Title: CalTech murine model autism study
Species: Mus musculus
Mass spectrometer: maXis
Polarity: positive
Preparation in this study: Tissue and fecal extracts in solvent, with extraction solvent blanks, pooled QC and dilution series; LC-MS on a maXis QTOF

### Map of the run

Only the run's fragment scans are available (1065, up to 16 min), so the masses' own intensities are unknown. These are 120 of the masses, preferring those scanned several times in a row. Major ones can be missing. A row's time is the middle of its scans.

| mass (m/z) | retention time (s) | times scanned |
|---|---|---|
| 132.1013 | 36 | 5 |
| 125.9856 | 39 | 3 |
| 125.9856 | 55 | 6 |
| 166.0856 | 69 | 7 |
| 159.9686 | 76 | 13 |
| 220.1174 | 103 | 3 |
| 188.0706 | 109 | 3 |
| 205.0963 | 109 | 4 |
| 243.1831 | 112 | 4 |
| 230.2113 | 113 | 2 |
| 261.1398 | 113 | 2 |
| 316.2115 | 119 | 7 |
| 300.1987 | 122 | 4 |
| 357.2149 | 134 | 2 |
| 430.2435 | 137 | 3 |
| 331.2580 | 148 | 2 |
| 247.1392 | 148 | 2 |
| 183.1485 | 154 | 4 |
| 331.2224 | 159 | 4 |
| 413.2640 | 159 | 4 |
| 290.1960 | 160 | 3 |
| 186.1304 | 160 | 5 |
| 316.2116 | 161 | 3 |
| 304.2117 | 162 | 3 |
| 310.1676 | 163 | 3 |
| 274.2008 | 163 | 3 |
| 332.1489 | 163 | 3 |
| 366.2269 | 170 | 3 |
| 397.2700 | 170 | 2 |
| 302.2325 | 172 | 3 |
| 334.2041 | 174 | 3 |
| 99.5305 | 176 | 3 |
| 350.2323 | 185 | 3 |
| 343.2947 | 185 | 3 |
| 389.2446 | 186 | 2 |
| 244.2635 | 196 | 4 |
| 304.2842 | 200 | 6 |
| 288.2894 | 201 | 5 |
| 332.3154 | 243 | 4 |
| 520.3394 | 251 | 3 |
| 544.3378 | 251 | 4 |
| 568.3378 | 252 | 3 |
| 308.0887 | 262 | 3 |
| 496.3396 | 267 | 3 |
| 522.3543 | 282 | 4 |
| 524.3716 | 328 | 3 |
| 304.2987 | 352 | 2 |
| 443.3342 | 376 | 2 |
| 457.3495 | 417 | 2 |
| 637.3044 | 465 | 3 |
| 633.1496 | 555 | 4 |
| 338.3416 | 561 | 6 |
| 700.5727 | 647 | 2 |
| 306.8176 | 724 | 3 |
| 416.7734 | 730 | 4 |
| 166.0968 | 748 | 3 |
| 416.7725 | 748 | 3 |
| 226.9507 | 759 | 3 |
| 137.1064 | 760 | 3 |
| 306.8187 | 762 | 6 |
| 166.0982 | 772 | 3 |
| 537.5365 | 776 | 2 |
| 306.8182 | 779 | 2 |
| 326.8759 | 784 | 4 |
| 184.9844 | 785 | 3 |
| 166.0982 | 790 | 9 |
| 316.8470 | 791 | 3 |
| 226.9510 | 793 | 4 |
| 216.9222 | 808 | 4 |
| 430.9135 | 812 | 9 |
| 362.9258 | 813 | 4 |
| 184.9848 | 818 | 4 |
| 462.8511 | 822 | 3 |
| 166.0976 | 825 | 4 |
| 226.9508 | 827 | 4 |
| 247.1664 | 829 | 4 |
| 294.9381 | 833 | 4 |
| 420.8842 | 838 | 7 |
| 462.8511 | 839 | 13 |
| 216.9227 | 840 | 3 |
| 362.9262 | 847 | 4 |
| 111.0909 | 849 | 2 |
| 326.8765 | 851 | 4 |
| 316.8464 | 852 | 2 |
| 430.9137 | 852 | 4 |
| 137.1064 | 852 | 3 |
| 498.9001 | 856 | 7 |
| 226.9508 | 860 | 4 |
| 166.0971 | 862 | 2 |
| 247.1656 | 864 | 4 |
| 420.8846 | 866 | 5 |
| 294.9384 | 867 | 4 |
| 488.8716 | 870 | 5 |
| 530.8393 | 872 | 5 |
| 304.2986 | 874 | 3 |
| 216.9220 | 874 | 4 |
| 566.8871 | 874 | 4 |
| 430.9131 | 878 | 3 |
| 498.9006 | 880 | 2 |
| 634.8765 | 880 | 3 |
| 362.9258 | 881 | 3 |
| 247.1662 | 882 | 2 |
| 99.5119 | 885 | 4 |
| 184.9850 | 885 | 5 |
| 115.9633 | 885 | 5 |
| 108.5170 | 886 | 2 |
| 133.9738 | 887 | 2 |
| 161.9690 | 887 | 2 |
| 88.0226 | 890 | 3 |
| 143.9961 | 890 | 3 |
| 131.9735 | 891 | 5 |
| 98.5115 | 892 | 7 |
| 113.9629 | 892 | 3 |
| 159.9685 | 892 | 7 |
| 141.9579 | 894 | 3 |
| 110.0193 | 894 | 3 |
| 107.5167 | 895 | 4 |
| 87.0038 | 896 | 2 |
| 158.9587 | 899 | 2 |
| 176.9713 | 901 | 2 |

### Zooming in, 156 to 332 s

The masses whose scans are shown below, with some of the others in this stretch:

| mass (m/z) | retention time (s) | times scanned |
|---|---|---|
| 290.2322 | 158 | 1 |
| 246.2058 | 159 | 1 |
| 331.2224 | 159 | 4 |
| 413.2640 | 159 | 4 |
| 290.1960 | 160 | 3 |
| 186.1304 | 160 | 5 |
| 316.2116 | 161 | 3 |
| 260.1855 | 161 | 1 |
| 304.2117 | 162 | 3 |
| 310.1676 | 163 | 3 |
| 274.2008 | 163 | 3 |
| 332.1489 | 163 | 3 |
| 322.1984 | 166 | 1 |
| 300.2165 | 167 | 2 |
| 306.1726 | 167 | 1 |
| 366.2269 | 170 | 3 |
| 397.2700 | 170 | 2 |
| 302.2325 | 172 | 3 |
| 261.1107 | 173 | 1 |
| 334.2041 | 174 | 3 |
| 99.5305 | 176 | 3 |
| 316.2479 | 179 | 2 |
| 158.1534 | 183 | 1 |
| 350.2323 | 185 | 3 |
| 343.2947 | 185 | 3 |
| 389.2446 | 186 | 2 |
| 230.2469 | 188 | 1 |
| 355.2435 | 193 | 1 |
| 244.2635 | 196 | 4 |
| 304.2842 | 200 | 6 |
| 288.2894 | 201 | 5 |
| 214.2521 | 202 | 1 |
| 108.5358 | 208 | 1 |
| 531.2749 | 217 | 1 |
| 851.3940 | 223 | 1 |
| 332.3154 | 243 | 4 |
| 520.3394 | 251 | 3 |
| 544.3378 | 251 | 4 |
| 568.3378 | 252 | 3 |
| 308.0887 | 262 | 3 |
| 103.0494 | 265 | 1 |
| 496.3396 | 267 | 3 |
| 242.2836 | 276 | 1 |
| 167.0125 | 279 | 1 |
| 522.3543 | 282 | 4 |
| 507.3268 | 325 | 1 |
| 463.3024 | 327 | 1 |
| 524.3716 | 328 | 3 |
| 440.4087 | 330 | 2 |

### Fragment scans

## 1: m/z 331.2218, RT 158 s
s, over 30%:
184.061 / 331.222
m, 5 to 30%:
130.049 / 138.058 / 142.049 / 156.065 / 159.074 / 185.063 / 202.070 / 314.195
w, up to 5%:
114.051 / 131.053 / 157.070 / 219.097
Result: Tentative composition C16H31N2O5+. This scan alone may not settle the call. (p = 0.90).
Fragment ions: m/z 130.049 C5H8NO3+; m/z 142.049 C6H8NO3+; m/z 156.065 C7H10NO3+; m/z 202.070 C8H12NO5+; m/z 219.097 C8H15N2O5+; m/z 314.195 C16H28NO5+; m/z 331.222 precursor

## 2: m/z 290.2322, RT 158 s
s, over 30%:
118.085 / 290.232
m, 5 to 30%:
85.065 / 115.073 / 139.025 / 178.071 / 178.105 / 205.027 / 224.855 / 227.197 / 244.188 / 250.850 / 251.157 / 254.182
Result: Tentative formulas, best first: C15H32NO4+ 0.14.

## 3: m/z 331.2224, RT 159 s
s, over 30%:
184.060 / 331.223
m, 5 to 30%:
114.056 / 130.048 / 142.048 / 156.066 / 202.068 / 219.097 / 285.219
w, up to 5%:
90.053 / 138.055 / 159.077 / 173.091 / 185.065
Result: Ion formula C16H31N2O5+; adduct and structure open. This scan alone may not settle the call.

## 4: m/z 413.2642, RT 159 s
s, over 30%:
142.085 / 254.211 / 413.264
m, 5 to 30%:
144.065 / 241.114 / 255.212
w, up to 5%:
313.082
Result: Tentative formulas, best first: C21H37N2O6+ 0.16.

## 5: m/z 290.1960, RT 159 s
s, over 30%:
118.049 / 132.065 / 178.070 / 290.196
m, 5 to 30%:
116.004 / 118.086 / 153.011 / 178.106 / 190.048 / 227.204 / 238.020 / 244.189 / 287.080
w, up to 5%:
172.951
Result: Ion C14H28NO5+, likely [M+H]+ of C14H27NO5; structure open. (p = 0.83). Likely class: Carboxylic acids and derivatives.
Structure candidates for C14H27NO5 [M+H]+, most likely first: 0.15 ditert-butyl (2S)-2-(2-hydroxyethylamino)butanedioate, CC(C)(C)OC(=O)CC(NCCO)C(=O)OC(C)(C)C; 0.03 CC(O)N(CC(=O)OC(C)(C)C)CC(=O)OC(C)(C)C; 0.82 none of these
Fragment ions: m/z 118.049 C4H8NO3+; m/z 118.086 C5H12NO2+; m/z 132.065 C5H10NO3+; m/z 178.070 C6H12NO5+; m/z 178.106 C7H16NO4+; m/z 244.189 C13H26NO3+; m/z 290.196 precursor

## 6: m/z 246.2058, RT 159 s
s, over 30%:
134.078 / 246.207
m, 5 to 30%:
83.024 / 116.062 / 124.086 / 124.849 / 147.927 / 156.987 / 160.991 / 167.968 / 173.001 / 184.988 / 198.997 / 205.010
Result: Tentative composition C13H28NO3+. This scan alone may not settle the call.

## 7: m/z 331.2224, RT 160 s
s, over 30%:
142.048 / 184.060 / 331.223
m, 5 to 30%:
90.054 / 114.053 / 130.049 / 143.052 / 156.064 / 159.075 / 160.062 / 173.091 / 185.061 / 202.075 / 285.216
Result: Ion formula C16H31N2O5+; adduct and structure open. This scan alone may not settle the call.

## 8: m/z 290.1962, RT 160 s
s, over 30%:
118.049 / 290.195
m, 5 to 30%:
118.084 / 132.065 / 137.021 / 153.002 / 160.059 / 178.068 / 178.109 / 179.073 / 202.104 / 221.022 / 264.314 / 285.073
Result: Ion C14H28NO5+, likely [M+H]+ of C14H27NO5; structure open.

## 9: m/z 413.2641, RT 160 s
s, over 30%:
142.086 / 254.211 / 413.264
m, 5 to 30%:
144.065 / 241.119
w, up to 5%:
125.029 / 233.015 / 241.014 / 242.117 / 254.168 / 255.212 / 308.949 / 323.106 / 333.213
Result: Tentative composition C24H38NaO4+. This ion alone may not settle the call. Some main peaks are unassigned, so the spectrum may be mixed.

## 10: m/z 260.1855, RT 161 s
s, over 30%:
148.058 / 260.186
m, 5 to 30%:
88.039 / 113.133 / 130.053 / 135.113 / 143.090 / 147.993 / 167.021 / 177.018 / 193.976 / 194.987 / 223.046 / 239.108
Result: Tentative composition C13H26NO4+. This scan alone may not settle the call. Some main peaks are unassigned, so the spectrum may be mixed.

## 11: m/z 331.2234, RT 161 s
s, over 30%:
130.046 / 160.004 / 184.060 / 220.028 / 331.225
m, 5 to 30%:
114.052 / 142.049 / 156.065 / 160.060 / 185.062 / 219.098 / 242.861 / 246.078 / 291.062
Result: Ion formula C16H31N2O5+; adduct and structure open. This scan alone may not settle the call.

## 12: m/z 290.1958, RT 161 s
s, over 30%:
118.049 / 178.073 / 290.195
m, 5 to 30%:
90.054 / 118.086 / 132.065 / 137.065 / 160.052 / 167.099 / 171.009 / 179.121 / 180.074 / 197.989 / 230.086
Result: Ion formula C14H28NO5+; adduct and structure open. This scan alone may not settle the call.

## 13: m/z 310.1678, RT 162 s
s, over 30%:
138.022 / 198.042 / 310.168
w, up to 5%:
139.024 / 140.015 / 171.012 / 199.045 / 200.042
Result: Tentative formulas, best first: C13H28NO5S+ 0.62. Top candidate: [M+H]+ of C13H27NO5S. Assuming C13H28NO5S+: fragments: 198.042 C5H12NO5S+, 140.015 C6H6NOS+, 138.022 C3H8NO3S+.

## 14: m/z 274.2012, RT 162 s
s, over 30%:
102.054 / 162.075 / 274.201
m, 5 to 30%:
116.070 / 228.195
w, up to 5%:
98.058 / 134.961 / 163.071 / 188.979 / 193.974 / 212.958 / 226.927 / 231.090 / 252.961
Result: Ion C14H28NO4+, likely [M+H]+ of C14H27NO4; structure open. (p = 0.74). Likely class: Carboxylic acids and derivatives. This scan alone may not settle the call.
Fragment ions: m/z 102.054 C4H8NO2+; m/z 116.070 C5H10NO2+; m/z 162.075 C6H12NO4+; m/z 228.195 C13H26NO2+; m/z 274.201 precursor

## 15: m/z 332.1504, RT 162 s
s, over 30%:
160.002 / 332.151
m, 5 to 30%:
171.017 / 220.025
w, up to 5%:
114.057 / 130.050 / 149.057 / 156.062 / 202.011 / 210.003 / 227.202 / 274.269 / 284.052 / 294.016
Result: Tentative formulas, best first: C18H22NO5+ 0.56. Top candidate: [M+H]+ of C18H21NO5. Assuming C18H22NO5+: assigned ions: 220.025 C10H6NO5+, 130.050 C5H8NO3+.

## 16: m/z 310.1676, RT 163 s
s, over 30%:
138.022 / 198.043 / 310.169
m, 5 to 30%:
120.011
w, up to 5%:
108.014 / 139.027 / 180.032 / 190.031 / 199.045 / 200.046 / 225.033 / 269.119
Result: Tentative formulas, best first: C13H28NO5S+ 0.23.

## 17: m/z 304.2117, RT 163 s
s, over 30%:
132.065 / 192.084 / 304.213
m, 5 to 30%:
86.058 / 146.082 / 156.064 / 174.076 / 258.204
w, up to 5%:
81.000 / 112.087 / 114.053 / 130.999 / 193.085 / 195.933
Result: Losses from the precursor: CH2O2 to 258.204.

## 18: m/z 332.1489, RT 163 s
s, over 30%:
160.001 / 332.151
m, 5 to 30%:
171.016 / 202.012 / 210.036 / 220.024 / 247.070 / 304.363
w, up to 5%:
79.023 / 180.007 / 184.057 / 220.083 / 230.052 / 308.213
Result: Tentative composition C18H22NO5+. This ion alone may not settle the call. (p = 0.54).
Fragment ions: m/z 220.024 C10H6NO5+; m/z 332.151 precursor

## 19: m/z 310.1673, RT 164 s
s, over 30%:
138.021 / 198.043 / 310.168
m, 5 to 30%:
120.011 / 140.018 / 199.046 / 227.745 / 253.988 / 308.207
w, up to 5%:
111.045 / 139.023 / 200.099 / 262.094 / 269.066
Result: Tentative formulas, best first: C13H28NO5S+ 0.12.

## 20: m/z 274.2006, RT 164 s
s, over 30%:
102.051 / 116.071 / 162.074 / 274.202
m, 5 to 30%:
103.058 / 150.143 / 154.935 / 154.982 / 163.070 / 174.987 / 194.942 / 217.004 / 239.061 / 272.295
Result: Ion formula C14H28NO4+; adduct and structure open. This scan alone may not settle the call.

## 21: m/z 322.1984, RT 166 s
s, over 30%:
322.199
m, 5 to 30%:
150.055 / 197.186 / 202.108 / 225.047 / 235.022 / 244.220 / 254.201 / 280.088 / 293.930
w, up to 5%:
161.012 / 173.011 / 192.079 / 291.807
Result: Ion formula C16H29NNaO4+; adduct and structure open. This ion alone may not settle the call.

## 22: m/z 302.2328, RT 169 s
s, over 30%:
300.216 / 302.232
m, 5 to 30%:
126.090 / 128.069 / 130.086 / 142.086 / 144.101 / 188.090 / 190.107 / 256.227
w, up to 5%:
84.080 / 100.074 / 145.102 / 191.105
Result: Ion formula C16H32NO4+; adduct and structure open. (p = 0.97). Likely class: Carboxylic acids and derivatives.
Fragment ions: m/z 84.080 C5H10N+; m/z 100.074 C5H10NO+; m/z 126.090 C7H12NO+; m/z 128.069 C6H10NO2+; m/z 130.086 C6H12NO2+; m/z 142.086 C7H12NO2+; m/z 144.101 C7H14NO2+; m/z 188.090 C8H14NO4+; m/z 190.107 C8H16NO4+; m/z 256.227 C15H30NO2+; m/z 302.232 precursor

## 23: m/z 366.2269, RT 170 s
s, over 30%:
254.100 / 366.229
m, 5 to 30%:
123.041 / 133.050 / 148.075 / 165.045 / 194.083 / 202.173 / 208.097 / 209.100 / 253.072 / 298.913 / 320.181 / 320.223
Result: Ion C20H32NO5+, likely [M+H]+ of C20H31NO5; structure open. (p = 0.78).
Structure candidates for C20H31NO5 [M+H]+, most likely first: 0.20 CC(=O)N1CC2=C(CC(C(=O)OC(C)(C)C)C(C(=O)OC(C)(C)C)C2)C1; 0.80 none of these
Fragment ions: m/z 133.050 C5H9O4+; m/z 148.075 C9H10NO+; m/z 208.097 C11H14NO3+; m/z 254.100 C12H16NO5+; m/z 320.223 C19H30NO3+; m/z 366.229 precursor

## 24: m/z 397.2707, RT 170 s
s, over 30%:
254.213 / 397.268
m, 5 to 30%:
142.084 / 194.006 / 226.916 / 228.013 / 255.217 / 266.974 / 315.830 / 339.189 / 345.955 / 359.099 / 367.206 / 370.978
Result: Tentative composition C21H37N2O5+. This scan alone may not settle the call.

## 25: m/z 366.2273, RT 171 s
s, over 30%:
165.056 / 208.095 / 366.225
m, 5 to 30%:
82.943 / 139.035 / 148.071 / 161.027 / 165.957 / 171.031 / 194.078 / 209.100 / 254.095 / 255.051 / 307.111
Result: Ion formula C20H32NO5+; adduct and structure open.

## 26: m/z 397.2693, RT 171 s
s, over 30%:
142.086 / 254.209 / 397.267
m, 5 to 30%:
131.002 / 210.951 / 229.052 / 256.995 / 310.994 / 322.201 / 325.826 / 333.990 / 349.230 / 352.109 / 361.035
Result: Tentative composition C21H37N2O5+. (p = 0.59).
Fragment ions: m/z 142.086 C7H12NO2+; m/z 254.209 C15H28NO2+; m/z 322.201 C18H28NO4+; m/z 397.267 precursor

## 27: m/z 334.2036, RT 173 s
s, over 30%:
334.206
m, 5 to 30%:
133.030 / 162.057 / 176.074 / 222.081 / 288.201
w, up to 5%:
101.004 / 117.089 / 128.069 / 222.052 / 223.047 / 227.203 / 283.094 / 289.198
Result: Ion formula C16H32NO4S+; adduct and structure open. This scan alone may not settle the call.

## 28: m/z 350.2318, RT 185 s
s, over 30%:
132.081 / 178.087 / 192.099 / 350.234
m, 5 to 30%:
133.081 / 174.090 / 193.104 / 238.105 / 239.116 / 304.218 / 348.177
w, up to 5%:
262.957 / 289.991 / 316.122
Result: Ion C20H32NO4+, likely [M+H]+ of C20H31NO4; structure open.

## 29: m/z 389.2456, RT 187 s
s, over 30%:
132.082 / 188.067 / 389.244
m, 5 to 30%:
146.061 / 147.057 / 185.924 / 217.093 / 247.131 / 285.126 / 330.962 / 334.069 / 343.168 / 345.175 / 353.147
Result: Tentative composition C22H33N2O4+. This scan alone may not settle the call. Some main peaks are unassigned, so the spectrum may be mixed.

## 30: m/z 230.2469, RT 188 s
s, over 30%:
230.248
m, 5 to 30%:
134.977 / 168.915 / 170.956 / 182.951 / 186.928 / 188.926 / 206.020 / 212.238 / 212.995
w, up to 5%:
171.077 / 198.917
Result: Tentative composition C14H32NO+. This scan alone may not settle the call.

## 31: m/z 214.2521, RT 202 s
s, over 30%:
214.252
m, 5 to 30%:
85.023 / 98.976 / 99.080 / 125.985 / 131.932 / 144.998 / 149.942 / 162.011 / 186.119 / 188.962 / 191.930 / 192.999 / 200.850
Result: Tentative composition C14H32N+. This scan alone may not settle the call.

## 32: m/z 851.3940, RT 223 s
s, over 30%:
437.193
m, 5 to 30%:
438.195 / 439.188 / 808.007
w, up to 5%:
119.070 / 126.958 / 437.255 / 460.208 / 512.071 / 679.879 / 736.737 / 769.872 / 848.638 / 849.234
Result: Tentative composition C48H60NaO12+. (p = 0.79)

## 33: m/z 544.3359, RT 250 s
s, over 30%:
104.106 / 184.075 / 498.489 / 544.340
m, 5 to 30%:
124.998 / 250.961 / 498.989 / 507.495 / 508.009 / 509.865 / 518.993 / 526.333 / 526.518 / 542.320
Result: Ion formula C28H51NO7P+; adduct and structure open. This scan alone may not settle the call.

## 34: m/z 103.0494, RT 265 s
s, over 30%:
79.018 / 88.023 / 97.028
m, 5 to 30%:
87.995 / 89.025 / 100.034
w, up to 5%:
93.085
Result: Tentative composition C3H7N2O2+. This scan alone may not settle the call. Some main peaks are unassigned, so the spectrum may be mixed.

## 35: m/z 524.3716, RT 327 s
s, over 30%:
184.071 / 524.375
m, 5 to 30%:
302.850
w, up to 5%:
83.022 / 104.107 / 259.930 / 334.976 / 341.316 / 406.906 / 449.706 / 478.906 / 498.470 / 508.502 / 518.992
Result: Tentative composition C26H55NO7P+.

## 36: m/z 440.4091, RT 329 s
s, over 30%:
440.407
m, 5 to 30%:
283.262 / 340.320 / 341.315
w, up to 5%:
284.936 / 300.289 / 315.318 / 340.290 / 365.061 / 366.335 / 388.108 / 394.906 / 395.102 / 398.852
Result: Tentative composition C27H54NO3+. (p = 0.60).
Fragment ions: m/z 283.262 C18H35O2+; m/z 300.289 C18H38NO2+; m/z 340.320 C21H42NO2+; m/z 366.335 C23H44NO2+; m/z 440.407 precursor

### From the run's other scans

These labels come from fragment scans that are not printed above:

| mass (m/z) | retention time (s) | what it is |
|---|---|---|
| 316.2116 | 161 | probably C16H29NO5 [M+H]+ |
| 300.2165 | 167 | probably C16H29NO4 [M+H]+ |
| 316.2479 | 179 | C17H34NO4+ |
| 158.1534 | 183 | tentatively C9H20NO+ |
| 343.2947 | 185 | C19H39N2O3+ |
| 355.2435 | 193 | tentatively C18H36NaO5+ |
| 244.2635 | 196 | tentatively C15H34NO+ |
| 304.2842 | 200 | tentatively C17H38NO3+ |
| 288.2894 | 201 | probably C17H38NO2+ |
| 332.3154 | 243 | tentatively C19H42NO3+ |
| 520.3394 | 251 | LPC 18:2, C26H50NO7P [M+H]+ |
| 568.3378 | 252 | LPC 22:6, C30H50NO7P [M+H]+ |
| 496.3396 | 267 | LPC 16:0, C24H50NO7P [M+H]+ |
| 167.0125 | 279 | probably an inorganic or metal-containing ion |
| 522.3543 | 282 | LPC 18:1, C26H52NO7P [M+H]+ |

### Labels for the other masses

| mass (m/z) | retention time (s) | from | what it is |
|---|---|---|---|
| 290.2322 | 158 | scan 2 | unassigned |
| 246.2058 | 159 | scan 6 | tentatively C13H28NO3+ |
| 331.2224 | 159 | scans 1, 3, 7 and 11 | tentatively C16H31N2O5+ |
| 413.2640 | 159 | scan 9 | tentatively C24H38NaO4+ (the spectrum may be mixed) |
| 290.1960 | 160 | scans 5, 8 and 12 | probably C14H27NO5 [M+H]+ |
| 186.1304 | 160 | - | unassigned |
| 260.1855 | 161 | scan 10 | tentatively C13H26NO4+ (the spectrum may be mixed) |
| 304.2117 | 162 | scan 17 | unassigned |
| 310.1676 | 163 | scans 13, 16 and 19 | unassigned |
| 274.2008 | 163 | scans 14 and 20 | probably C14H27NO4 [M+H]+ |
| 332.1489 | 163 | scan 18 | tentatively C18H22NO5+ |
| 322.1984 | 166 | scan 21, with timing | probably [M+Na]+ of the molecule that gives 300.2165 (C16H29NO4) |
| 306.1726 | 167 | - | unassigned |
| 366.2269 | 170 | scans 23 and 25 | probably C20H31NO5 [M+H]+ |
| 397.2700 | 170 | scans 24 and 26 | tentatively C21H37N2O5+ |
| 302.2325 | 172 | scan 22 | C16H32NO4+ |
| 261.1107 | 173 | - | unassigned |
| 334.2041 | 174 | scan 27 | probably C16H32NO4S+ |
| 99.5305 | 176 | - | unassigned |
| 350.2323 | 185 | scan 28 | probably C20H31NO4 [M+H]+ |
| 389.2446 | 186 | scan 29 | tentatively C22H33N2O4+ (the spectrum may be mixed) |
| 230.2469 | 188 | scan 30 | tentatively C14H32NO+ |
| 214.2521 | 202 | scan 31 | tentatively C14H32N+ |
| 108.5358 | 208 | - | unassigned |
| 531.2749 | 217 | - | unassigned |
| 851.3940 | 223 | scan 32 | tentatively C48H60NaO12+ |
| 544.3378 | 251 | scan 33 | probably C28H51NO7P+ |
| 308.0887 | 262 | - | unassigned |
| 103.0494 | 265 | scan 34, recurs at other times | tentatively C3H7N2O2+ (the spectrum may be mixed) (perhaps background, or a peak's tail) |
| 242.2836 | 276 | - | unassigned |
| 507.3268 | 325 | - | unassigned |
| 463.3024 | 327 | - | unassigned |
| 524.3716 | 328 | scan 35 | tentatively C26H55NO7P+ |
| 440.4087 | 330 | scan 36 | tentatively C27H54NO3+ |

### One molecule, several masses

- At 167 s, 2 masses probably come from one molecule, C16H29NO4: 300.2165 [M+H]+ and 322.1984 [M+Na]+.